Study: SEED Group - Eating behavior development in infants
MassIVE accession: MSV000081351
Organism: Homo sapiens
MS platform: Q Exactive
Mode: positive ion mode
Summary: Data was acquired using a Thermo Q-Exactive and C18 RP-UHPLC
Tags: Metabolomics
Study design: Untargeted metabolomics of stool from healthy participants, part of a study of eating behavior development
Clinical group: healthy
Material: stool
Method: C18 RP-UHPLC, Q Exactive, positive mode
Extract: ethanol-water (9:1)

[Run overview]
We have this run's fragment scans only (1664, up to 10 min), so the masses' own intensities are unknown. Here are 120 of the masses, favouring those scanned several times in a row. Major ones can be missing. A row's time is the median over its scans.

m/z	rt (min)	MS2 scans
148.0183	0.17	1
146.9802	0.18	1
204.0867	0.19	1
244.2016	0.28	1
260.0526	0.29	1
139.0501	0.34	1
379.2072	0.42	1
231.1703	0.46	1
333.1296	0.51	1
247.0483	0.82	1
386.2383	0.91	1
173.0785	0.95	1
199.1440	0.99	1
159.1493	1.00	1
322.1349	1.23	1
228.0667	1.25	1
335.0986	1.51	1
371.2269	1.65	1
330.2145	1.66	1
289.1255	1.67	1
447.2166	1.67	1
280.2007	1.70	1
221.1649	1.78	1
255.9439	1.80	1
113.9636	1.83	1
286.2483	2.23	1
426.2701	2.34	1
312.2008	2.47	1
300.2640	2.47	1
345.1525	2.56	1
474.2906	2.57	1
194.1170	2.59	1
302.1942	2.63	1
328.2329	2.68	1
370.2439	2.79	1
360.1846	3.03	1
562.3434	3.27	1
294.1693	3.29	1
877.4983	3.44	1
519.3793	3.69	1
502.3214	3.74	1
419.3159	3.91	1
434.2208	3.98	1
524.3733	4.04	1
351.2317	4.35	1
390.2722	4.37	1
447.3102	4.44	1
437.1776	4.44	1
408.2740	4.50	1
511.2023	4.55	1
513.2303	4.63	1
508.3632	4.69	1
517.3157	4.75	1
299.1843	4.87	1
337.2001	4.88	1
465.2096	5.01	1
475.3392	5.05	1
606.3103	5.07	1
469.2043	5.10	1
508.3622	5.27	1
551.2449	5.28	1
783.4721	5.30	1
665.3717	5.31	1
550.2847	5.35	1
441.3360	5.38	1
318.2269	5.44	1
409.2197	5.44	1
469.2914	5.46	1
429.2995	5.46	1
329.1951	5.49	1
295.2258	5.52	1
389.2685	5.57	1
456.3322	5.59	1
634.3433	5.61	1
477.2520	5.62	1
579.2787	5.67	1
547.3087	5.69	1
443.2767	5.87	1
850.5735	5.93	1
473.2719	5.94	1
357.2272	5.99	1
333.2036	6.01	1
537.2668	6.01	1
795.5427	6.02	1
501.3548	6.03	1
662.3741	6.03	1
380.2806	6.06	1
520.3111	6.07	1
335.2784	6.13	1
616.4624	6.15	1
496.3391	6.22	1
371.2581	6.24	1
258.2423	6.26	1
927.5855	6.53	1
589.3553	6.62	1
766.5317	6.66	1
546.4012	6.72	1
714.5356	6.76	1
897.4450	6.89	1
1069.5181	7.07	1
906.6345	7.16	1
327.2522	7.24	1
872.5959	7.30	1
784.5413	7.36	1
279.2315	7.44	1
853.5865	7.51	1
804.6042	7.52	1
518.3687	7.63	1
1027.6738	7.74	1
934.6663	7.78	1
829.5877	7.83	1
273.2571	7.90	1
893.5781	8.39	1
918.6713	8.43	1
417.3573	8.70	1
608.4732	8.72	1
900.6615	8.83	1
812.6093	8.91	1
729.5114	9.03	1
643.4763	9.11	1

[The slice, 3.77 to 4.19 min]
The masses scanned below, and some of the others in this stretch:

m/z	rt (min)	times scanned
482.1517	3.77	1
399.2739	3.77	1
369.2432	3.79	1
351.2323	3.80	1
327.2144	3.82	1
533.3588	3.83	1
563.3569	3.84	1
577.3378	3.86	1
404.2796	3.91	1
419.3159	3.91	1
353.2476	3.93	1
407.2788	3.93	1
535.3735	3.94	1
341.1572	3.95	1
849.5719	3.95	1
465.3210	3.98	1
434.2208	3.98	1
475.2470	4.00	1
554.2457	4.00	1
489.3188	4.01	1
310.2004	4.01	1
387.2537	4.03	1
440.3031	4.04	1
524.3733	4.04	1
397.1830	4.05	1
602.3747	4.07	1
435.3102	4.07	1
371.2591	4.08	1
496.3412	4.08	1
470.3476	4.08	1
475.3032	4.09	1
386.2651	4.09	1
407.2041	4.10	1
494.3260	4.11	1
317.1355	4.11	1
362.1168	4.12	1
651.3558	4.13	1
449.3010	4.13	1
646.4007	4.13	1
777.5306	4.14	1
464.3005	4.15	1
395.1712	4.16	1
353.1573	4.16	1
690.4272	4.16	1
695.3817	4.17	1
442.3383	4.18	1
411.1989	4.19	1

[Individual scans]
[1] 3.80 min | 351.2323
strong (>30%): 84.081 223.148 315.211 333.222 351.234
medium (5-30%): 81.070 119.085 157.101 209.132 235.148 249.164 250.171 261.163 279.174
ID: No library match. No formula scored well. Losses from the precursor: H2O to 333.222, 2 H2O to 315.211. Fragments with one fitting formula: 157.101 C12H13+, 119.085 C9H11+, 84.081 C5H10N+, 81.070 C6H9+. Commonly read as 84.081 (lysine or pipecolate immonium), though other structures fit.

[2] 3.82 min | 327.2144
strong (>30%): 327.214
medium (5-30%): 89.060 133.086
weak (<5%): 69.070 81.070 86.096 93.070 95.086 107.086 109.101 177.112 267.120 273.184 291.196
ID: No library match. No formula scored well. Fragments with one fitting formula: 109.101 C8H13+, 107.086 C8H11+, 95.086 C7H11+, 93.070 C7H9+, 89.060 C4H9O2+, 86.096 C5H12N+, 81.070 C6H9+, 69.070 C5H9+. Commonly read as 89.060 (polyethylene glycol unit), though other structures fit.

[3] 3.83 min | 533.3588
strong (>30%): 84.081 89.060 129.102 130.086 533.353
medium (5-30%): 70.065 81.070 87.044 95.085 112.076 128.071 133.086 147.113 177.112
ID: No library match. Ranked ion formulas (unconfirmed): C30H49N2O6+ 0.51. If C30H49N2O6+: peaks explained: 147.113 C6H15N2O2+, 130.086 C6H12NO2+, 129.102 C6H13N2O+, 128.071 C6H10NO2+, 112.076 C6H10NO+, 95.085 C7H11+, 87.044 C4H7O2+, 84.081 C5H10N+, 81.070 C6H9+, 70.065 C4H8N+.

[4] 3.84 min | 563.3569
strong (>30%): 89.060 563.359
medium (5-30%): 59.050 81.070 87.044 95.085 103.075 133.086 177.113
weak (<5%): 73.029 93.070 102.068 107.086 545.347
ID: Best ion formula, uncertain: C32H51O8+. This scan alone may not settle the call.
Fragment ions:
  m/z 563.359 C32H51O8+ precursor
  m/z 545.347 C32H49O7+
  m/z 107.086 C8H11+
  m/z 103.075 C5H11O2+
  m/z 95.085 C7H11+
  m/z 93.070 C7H9+
  m/z 87.044 C4H7O2+
  m/z 81.070 C6H9+
  m/z 73.029 C3H5O2+
  m/z 59.050 C3H7O+

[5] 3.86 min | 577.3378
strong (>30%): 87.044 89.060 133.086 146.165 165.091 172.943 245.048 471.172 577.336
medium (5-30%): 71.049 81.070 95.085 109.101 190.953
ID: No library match. No formula scored well. Fragments with one fitting formula: 146.165 C7H20N3+, 109.101 C8H13+, 95.085 C7H11+, 89.060 C4H9O2+, 87.044 C4H7O2+, 81.070 C6H9+, 71.049 C4H7O+. Commonly read as 89.060 (polyethylene glycol unit), though other structures fit.

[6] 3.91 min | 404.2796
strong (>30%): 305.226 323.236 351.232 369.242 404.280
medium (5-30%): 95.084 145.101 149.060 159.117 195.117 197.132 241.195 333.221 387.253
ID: Ion formula C24H38NO4+; adduct and structure open. Class: Steroids and steroid derivatives.
Fragment ions:
  m/z 404.280 C24H38NO4+ precursor
  m/z 387.253 C24H35O4+
  m/z 369.242 C24H33O3+
  m/z 351.232 C24H31O2+
  m/z 333.221 C24H29O+
  m/z 323.236 C23H31O+
  m/z 305.226 C23H29+
  m/z 241.195 C18H25+
  m/z 197.132 C15H17+
  m/z 195.117 C15H15+
  m/z 159.117 C12H15+
  m/z 149.060 C9H9O2+
  m/z 145.101 C11H13+

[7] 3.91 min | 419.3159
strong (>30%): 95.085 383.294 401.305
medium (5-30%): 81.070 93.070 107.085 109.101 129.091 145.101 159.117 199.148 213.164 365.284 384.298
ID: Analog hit: cholic acid | CC(CCC(=O)O)C1CCC2C3C(O)CC4CC(O)CCC4(C)C3CC(O)C12C | [M+H-H2O]+ | delta +28.0313 | +C2H4. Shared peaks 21, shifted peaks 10. Ion formula C26H43O4+. The scaffold is a hypothesis.
Fragment ions:
  m/z 401.305 C26H41O3+
  m/z 383.294 C26H39O2+
  m/z 365.284 C26H37O+
  m/z 213.164 C16H21+
  m/z 199.148 C15H19+
  m/z 159.117 C12H15+
  m/z 145.101 C11H13+
  m/z 129.091 C7H13O2+
  m/z 109.101 C8H13+
  m/z 107.085 C8H11+
  m/z 95.085 C7H11+
  m/z 93.070 C7H9+
  m/z 81.070 C6H9+

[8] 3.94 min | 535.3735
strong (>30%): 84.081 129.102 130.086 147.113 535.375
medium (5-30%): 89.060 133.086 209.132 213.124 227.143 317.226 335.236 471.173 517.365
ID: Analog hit: Lys-bMCA | CC(CCC(=O)NC(CCCCN)C(=O)O)C1CCC2C3C(O)C(O)C4CC(O)CCC4(C)C3CCC12C | [M+H]+ | delta -2.0157 | -H2. (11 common, 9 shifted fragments) That gives C30H50N2O6 ([M+H]+). The scaffold is a hypothesis.
Fragment ions:
  m/z 535.375 C30H51N2O6+ precursor
  m/z 517.365 C30H49N2O5+
  m/z 227.143 C16H19O+
  m/z 209.132 C16H17+
  m/z 147.113 C6H15N2O2+
  m/z 130.086 C6H12NO2+
  m/z 129.102 C6H13N2O+
  m/z 84.081 C5H10N+

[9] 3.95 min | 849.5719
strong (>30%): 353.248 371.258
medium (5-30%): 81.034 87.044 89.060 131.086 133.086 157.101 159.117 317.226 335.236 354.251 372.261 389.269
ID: Ion formula C48H81O12+; adduct and structure open. Class: Steroids and steroid derivatives.
Fragment ions:
  m/z 389.269 C24H37O4+
  m/z 371.258 C24H35O3+
  m/z 353.248 C24H33O2+
  m/z 335.236 C24H31O+
  m/z 317.226 C24H29+
  m/z 159.117 C12H15+
  m/z 157.101 C12H13+
  m/z 131.086 C10H11+
  m/z 87.044 C4H7O2+
  m/z 81.034 C5H5O+

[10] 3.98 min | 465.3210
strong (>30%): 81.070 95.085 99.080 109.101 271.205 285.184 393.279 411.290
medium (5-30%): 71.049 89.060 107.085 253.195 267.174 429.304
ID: Likely formula C27H44O6 ([M+H]+, ion C27H45O6+). Class: Steroids and steroid derivatives.
Fragment ions:
  m/z 411.290 C27H39O3+
  m/z 393.279 C27H37O2+
  m/z 271.205 C19H27O+
  m/z 253.195 C19H25+
  m/z 109.101 C8H13+
  m/z 107.085 C8H11+
  m/z 99.080 C6H11O+
  m/z 95.085 C7H11+
  m/z 81.070 C6H9+
  m/z 71.049 C4H7O+

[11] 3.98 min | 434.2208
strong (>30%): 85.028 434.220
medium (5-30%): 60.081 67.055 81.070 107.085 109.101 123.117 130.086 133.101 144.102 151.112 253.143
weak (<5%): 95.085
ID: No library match. Ranked ion formulas (unconfirmed): C20H36NO7S+ 0.31. Fragments with one fitting formula: 144.102 C7H14NO2+, 130.086 C6H12NO2+, 123.117 C9H15+, 109.101 C8H13+, 107.085 C8H11+, 85.028 C4H5O2+, 81.070 C6H9+, 67.055 C5H7+, 60.081 C3H10N+. Commonly read as 85.028 (the acylcarnitine marker), though other structures fit.

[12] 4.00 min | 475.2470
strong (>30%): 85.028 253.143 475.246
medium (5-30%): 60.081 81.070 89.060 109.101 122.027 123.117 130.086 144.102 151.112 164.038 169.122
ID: Likely formula C22H38N2O7S ([M+H]+, ion C22H39N2O7S+). This scan alone may not settle the call.
Possible structures for C22H38N2O7S [M+H]+ (probability):
  CCCCCC=CC(CC(=O)OC(CC(=O)[O-])C[N+](C)(C)C)SCC(NC(C)=O)C(=O)O (in silico): 0.11
  none of these: 0.89
Fragment ions:
  m/z 475.246 C22H39N2O7S+ precursor
  m/z 253.143 C14H21O4+
  m/z 169.122 C10H17O2+
  m/z 164.038 C5H10NO3S+
  m/z 151.112 C10H15O+
  m/z 144.102 C7H14NO2+
  m/z 130.086 C6H12NO2+
  m/z 123.117 C9H15+
  m/z 122.027 C3H8NO2S+
  m/z 109.101 C8H13+
  m/z 89.060 C4H9O2+
  m/z 85.028 C4H5O2+
  m/z 81.070 C6H9+
  m/z 60.081 C3H10N+

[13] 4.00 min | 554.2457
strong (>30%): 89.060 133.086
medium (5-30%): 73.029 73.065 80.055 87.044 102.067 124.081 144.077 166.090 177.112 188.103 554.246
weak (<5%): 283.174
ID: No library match. No formula scored well. Fragments with one fitting formula: 89.060 C4H9O2+, 87.044 C4H7O2+, 73.065 C4H9O+, 73.029 C3H5O2+. Commonly read as 89.060 (polyethylene glycol unit), though other structures fit.

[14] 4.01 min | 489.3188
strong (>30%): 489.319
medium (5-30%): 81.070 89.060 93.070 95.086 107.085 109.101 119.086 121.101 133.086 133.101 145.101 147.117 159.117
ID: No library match. No formula scored well. Fragments with one fitting formula: 159.117 C12H15+, 147.117 C11H15+, 145.101 C11H13+, 121.101 C9H13+, 119.086 C9H11+, 109.101 C8H13+, 107.085 C8H11+, 95.086 C7H11+, 93.070 C7H9+, 89.060 C4H9O2+, 81.070 C6H9+. Commonly read as 89.060 (polyethylene glycol unit), though other structures fit.

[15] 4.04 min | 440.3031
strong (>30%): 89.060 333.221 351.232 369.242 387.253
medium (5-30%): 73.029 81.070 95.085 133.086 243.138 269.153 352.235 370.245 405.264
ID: Likely formula C24H38O6 ([M+NH4]+, ion C24H42NO6+). Class: Steroids and steroid derivatives.
Possible structures for C24H38O6 [M+NH4]+ (probability):
  CC(CCC(=O)O)C1CCC2C3C(=O)C(O)C4CC(O)CCC4(C)C3CC(O)C12C: 0.15
  CC(CCC(=O)O)C1CCC2C3C(O)CC4CC(=O)C(O)CC4(C)C3CC(O)C12C: 0.03
  none of these: 0.82
Fragment ions:
  m/z 405.264 C24H37O5+
  m/z 387.253 C24H35O4+
  m/z 369.242 C24H33O3+
  m/z 351.232 C24H31O2+
  m/z 95.085 C7H11+
  m/z 81.070 C6H9+
  m/z 73.029 C3H5O2+

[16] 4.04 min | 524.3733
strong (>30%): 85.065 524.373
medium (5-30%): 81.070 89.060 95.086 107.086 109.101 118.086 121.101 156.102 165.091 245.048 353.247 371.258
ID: Best ion formula, uncertain: C33H50NO4+.
Fragment ions:
  m/z 524.373 C33H50NO4+ precursor
  m/z 371.258 C24H35O3+
  m/z 353.247 C24H33O2+
  m/z 165.091 C10H13O2+
  m/z 156.102 C8H14NO2+
  m/z 121.101 C9H13+
  m/z 118.086 C5H12NO2+
  m/z 109.101 C8H13+
  m/z 107.086 C8H11+
  m/z 95.086 C7H11+
  m/z 85.065 C5H9O+
  m/z 81.070 C6H9+

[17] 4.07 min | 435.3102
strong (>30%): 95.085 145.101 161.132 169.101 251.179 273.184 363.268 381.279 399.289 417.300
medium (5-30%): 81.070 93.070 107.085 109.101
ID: Level 3: related to the [M+H]+ ion of cholic acid, CC(CCC(=O)O)C1CCC2C3C(O)CC4CC(O)CCC4(C)C3CC(O)C12C, with +C2H2 (+26.0157 Da). 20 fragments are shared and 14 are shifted. So [M+H]+ of C26H42O5. The scaffold is a hypothesis.
Fragment ions:
  m/z 399.289 C26H39O3+
  m/z 381.279 C26H37O2+
  m/z 363.268 C26H35O+
  m/z 273.184 C18H25O2+
  m/z 169.101 C13H13+
  m/z 161.132 C12H17+
  m/z 145.101 C11H13+
  m/z 109.101 C8H13+
  m/z 107.085 C8H11+
  m/z 95.085 C7H11+
  m/z 93.070 C7H9+

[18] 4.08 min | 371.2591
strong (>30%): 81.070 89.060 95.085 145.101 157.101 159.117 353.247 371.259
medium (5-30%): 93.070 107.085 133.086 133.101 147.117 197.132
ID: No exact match. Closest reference: Gitoxigenin, CC12CCC(O)CC1CCC1C2CCC2(C)C(C3=CC(=O)OC3)C(O)CC12O ([M+H-H2O]+ 373.2373), shifted by -1.9793 (+CH2 -O). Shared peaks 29, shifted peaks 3. Ion formula C24H35O3+. The link is tentative.
Fragment ions:
  m/z 371.259 C24H35O3+ precursor
  m/z 353.247 C24H33O2+
  m/z 197.132 C15H17+
  m/z 159.117 C12H15+
  m/z 157.101 C12H13+
  m/z 147.117 C11H15+
  m/z 145.101 C11H13+
  m/z 107.085 C8H11+
  m/z 95.085 C7H11+
  m/z 93.070 C7H9+
  m/z 81.070 C6H9+

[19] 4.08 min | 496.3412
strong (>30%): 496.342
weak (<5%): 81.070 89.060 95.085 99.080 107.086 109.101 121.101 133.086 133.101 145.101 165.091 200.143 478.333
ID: Best ion formula, uncertain: C31H46NO4+.
Fragment ions:
  m/z 496.342 C31H46NO4+ precursor
  m/z 478.333 C31H44NO3+
  m/z 200.143 C14H18N+
  m/z 165.091 C10H13O2+
  m/z 145.101 C11H13+
  m/z 121.101 C9H13+
  m/z 109.101 C8H13+
  m/z 107.086 C8H11+
  m/z 99.080 C6H11O+
  m/z 95.085 C7H11+
  m/z 81.070 C6H9+

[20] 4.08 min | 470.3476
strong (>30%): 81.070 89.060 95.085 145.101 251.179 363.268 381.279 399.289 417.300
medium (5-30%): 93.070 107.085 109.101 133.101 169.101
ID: Likely formula C26H44O6 ([M+NH4]+, ion C26H48NO6+). Class: Steroids and steroid derivatives.
Possible structures for C26H44O6 [M+NH4]+ (probability):
  CCC1C(O)C2C(CC(O)C3(C)C2CC(O)C3C(C)CCC(=O)O)C2(C)CCC(O)CC12: 0.09
  CC(C=CC(C)C1CC(O)C2C1(C)CCC1C3(C)CCC(O)C(O)C3C(O)CC12O)CO: 0.03
  none of these: 0.88
Fragment ions:
  m/z 417.300 C26H41O4+
  m/z 399.289 C26H39O3+
  m/z 381.279 C26H37O2+
  m/z 251.179 C19H23+
  m/z 169.101 C13H13+
  m/z 145.101 C11H13+
  m/z 109.101 C8H13+
  m/z 107.085 C8H11+
  m/z 95.085 C7H11+
  m/z 93.070 C7H9+
  m/z 81.070 C6H9+

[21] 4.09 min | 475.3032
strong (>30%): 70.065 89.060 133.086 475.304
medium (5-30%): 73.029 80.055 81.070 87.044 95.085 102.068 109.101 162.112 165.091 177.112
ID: Elutes with scan 20, and the two masses fit one molecule, C26H44O6, as [M+NH4]+ there and [M+Na]+ here. From this scan alone: Best ion formula, uncertain: C23H43N2O8+. This scan alone may not settle the call.
Fragment ions:
  m/z 475.304 C23H43N2O8+ precursor
  m/z 177.112 C8H17O4+
  m/z 165.091 C10H13O2+
  m/z 162.112 C7H16NO3+
  m/z 109.101 C8H13+
  m/z 95.085 C7H11+
  m/z 89.060 C4H9O2+
  m/z 87.044 C4H7O2+
  m/z 81.070 C6H9+
  m/z 73.029 C3H5O2+
  m/z 70.065 C4H8N+

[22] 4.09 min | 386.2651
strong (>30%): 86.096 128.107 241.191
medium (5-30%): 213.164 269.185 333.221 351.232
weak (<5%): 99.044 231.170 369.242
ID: Likely formula C19H35N3O5 ([M+H]+, ion C19H36N3O5+).
Fragment ions:
  m/z 269.185 C14H25N2O3+
  m/z 241.191 C13H25N2O2+
  m/z 231.170 C11H23N2O3+
  m/z 213.164 C16H21+
  m/z 128.107 C7H14NO+
  m/z 99.044 C5H7O2+
  m/z 86.096 C5H12N+

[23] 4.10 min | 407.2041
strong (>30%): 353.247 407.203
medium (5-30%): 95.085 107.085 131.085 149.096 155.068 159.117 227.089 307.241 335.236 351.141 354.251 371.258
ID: Likely formula C20H32O7 ([M+Na]+, ion C20H32NaO7+).
Fragment ions:
  m/z 407.203 C20H32NaO7+ precursor
  m/z 351.141 C16H24NaO7+
  m/z 227.089 C9H16NaO5+
  m/z 159.117 C12H15+
  m/z 155.068 C6H12NaO3+
  m/z 149.096 C10H13O+
  m/z 131.085 C10H11+
  m/z 107.085 C8H11+
  m/z 95.085 C7H11+

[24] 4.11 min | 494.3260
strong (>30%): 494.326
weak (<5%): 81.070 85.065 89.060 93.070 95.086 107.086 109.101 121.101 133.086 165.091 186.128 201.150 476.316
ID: Best ion formula, uncertain: C31H44NO4+.
Possible structures for C31H43NO4 [M+H]+ (probability):
  CNC(=O)OCC1(C)CCC2(C)CCC3(C)C4=CC=C5C(=CC(=O)C(O)=C5C)C4(C)CCC3(C)C2C1: 0.08
  CC(=CCC1=C(C)C(=O)c2ccccc2C1=O)CCC=C(C)C(=O)NCCCCCCCCCCO: 0.03
  none of these: 0.89
Fragment ions:
  m/z 494.326 C31H44NO4+ precursor
  m/z 476.316 C31H42NO3+
  m/z 186.128 C13H16N+
  m/z 165.091 C10H13O2+
  m/z 121.101 C9H13+
  m/z 109.101 C8H13+
  m/z 107.086 C8H11+
  m/z 95.086 C7H11+
  m/z 93.070 C7H9+
  m/z 85.065 C5H9O+
  m/z 81.070 C6H9+

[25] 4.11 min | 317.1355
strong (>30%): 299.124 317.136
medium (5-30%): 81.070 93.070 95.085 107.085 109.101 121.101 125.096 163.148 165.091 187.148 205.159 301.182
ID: Best ion formula, uncertain: C16H22NaO5+.
Fragment ions:
  m/z 317.136 C16H22NaO5+ precursor
  m/z 299.124 C16H20NaO4+
  m/z 205.159 C14H21O+
  m/z 187.148 C14H19+
  m/z 165.091 C10H13O2+
  m/z 163.148 C12H19+
  m/z 125.096 C8H13O+
  m/z 121.101 C9H13+
  m/z 109.101 C8H13+
  m/z 107.085 C8H11+
  m/z 95.085 C7H11+
  m/z 93.070 C7H9+
  m/z 81.070 C6H9+

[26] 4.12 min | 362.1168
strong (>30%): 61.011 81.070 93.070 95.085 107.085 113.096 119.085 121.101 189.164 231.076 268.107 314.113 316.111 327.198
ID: Likely formula C17H19N3O4S ([M+H]+, ion C17H20N3O4S+). Class: Carboxylic acids and derivatives. This scan alone may not settle the call.
Fragment ions:
  m/z 316.111 C16H18N3O2S+
  m/z 314.113 C16H16N3O4+
  m/z 268.107 C15H14N3O2+
  m/z 231.076 C12H11N2O3+
  m/z 121.101 C9H13+
  m/z 119.085 C9H11+
  m/z 113.096 C7H13O+
  m/z 107.085 C8H11+
  m/z 95.085 C7H11+
  m/z 93.070 C7H9+
  m/z 81.070 C6H9+
  m/z 61.011 C2H5S+

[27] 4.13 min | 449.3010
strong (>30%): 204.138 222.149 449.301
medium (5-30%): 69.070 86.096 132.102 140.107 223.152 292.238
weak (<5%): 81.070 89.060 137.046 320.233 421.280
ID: Best ion formula, uncertain: C25H41N2O5+.
Fragment ions:
  m/z 449.301 C25H41N2O5+ precursor
  m/z 222.149 C13H20NO2+
  m/z 204.138 C13H18NO+
  m/z 140.107 C8H14NO+
  m/z 132.102 C6H14NO2+
  m/z 86.096 C5H12N+
  m/z 81.070 C6H9+
  m/z 69.070 C5H9+

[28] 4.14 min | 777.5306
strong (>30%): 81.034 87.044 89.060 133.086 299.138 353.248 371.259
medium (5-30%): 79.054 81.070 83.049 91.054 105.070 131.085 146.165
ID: Best ion formula, uncertain: C48H73O8+. This ion alone may not settle the call.
Fragment ions:
  m/z 371.259 C24H35O3+
  m/z 353.248 C24H33O2+
  m/z 131.085 C10H11+
  m/z 105.070 C8H9+
  m/z 91.054 C7H7+
  m/z 87.044 C4H7O2+
  m/z 83.049 C5H7O+
  m/z 81.070 C6H9+
  m/z 81.034 C5H5O+
  m/z 79.054 C6H7+

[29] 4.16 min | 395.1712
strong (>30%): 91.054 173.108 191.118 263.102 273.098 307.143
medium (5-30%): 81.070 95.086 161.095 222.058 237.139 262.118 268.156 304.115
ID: Likely formula C21H22N4O4 ([M+H]+, ion C21H23N4O4+).
Fragment ions:
  m/z 307.143 C19H19N2O2+
  m/z 304.115 C14H16N4O4+•
  m/z 273.098 C13H13N4O3+
  m/z 268.156 C17H20N2O+•
  m/z 263.102 C13H15N2O4+
  m/z 262.118 C13H16N3O3+
  m/z 237.139 C16H17N2+
  m/z 191.118 C11H15N2O+
  m/z 173.108 C11H13N2+
  m/z 161.095 C11H13O+
  m/z 95.086 C7H11+
  m/z 91.054 C7H7+
  m/z 81.070 C6H9+

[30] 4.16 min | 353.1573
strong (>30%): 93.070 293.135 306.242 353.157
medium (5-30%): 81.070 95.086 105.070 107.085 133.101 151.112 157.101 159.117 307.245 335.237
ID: Best ion formula, uncertain: C16H26NaO7+.
Fragment ions:
  m/z 353.157 C16H26NaO7+ precursor
  m/z 293.135 C14H22NaO5+
  m/z 159.117 C12H15+
  m/z 157.101 C12H13+
  m/z 151.112 C10H15O+
  m/z 107.085 C8H11+
  m/z 105.070 C8H9+
  m/z 95.086 C7H11+
  m/z 93.070 C7H9+
  m/z 81.070 C6H9+

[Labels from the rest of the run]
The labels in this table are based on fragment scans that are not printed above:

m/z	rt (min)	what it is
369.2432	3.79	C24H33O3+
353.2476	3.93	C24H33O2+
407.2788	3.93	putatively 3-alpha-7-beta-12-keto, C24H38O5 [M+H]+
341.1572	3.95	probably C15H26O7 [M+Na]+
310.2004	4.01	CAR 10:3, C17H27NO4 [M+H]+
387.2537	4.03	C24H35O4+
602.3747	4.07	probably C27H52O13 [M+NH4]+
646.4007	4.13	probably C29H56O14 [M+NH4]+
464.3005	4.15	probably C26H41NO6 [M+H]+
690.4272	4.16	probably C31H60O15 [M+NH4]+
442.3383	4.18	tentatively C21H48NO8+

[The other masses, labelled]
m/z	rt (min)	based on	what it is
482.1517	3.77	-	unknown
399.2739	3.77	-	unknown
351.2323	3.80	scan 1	unknown
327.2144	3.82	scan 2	unknown
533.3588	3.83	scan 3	unknown
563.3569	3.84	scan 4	tentatively C32H51O8+
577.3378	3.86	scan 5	unknown
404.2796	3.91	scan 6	C24H38NO4+
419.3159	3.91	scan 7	C26H43O4+
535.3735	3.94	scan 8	probably C30H50N2O6 [M+H]+
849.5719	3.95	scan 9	C48H81O12+
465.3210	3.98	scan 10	probably C27H44O6 [M+H]+
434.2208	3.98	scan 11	unknown
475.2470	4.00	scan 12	probably C22H38N2O7S [M+H]+
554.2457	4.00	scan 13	unknown
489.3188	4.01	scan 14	unknown
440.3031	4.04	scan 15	probably C24H38O6 [M+NH4]+
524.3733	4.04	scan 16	tentatively C33H50NO4+
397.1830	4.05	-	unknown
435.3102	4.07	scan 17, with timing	probably [M+H-H2O]+ of the molecule that gives 470.3476 (C26H44O6)
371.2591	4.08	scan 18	C24H35O3+
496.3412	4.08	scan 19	tentatively C31H46NO4+
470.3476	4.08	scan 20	probably C26H44O6 [M+NH4]+
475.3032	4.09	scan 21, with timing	tentatively C23H43N2O8+, though it may just be [M+Na]+ of the molecule that gives 470.3476 (C26H44O6)
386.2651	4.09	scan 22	probably C19H35N3O5 [M+H]+
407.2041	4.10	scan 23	probably C20H32O7 [M+Na]+
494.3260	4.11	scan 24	tentatively C31H44NO4+
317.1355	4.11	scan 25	tentatively C16H22NaO5+
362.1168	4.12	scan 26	probably C17H19N3O4S [M+H]+
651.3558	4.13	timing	probably [M+Na]+ of the molecule that gives 646.4007 (C29H56O14)
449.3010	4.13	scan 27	tentatively C25H41N2O5+
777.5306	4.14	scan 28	tentatively C48H73O8+
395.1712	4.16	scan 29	probably C21H22N4O4 [M+H]+
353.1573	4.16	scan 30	tentatively C16H26NaO7+
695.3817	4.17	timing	probably [M+Na]+ of the molecule that gives 690.4272 (C31H60O15)
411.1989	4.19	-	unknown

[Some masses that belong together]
- At 4.08 min, 2 masses probably come from one molecule, C26H44O6: 470.3476 [M+NH4]+ and 435.3102 [M+H-H2O]+.
- At 4.13 min, 2 masses probably come from one molecule, C29H56O14: 646.4007 [M+NH4]+ and 651.3558 [M+Na]+.
- At 4.16 min, 2 masses probably come from one molecule, C31H60O15: 690.4272 [M+NH4]+ and 695.3817 [M+Na]+.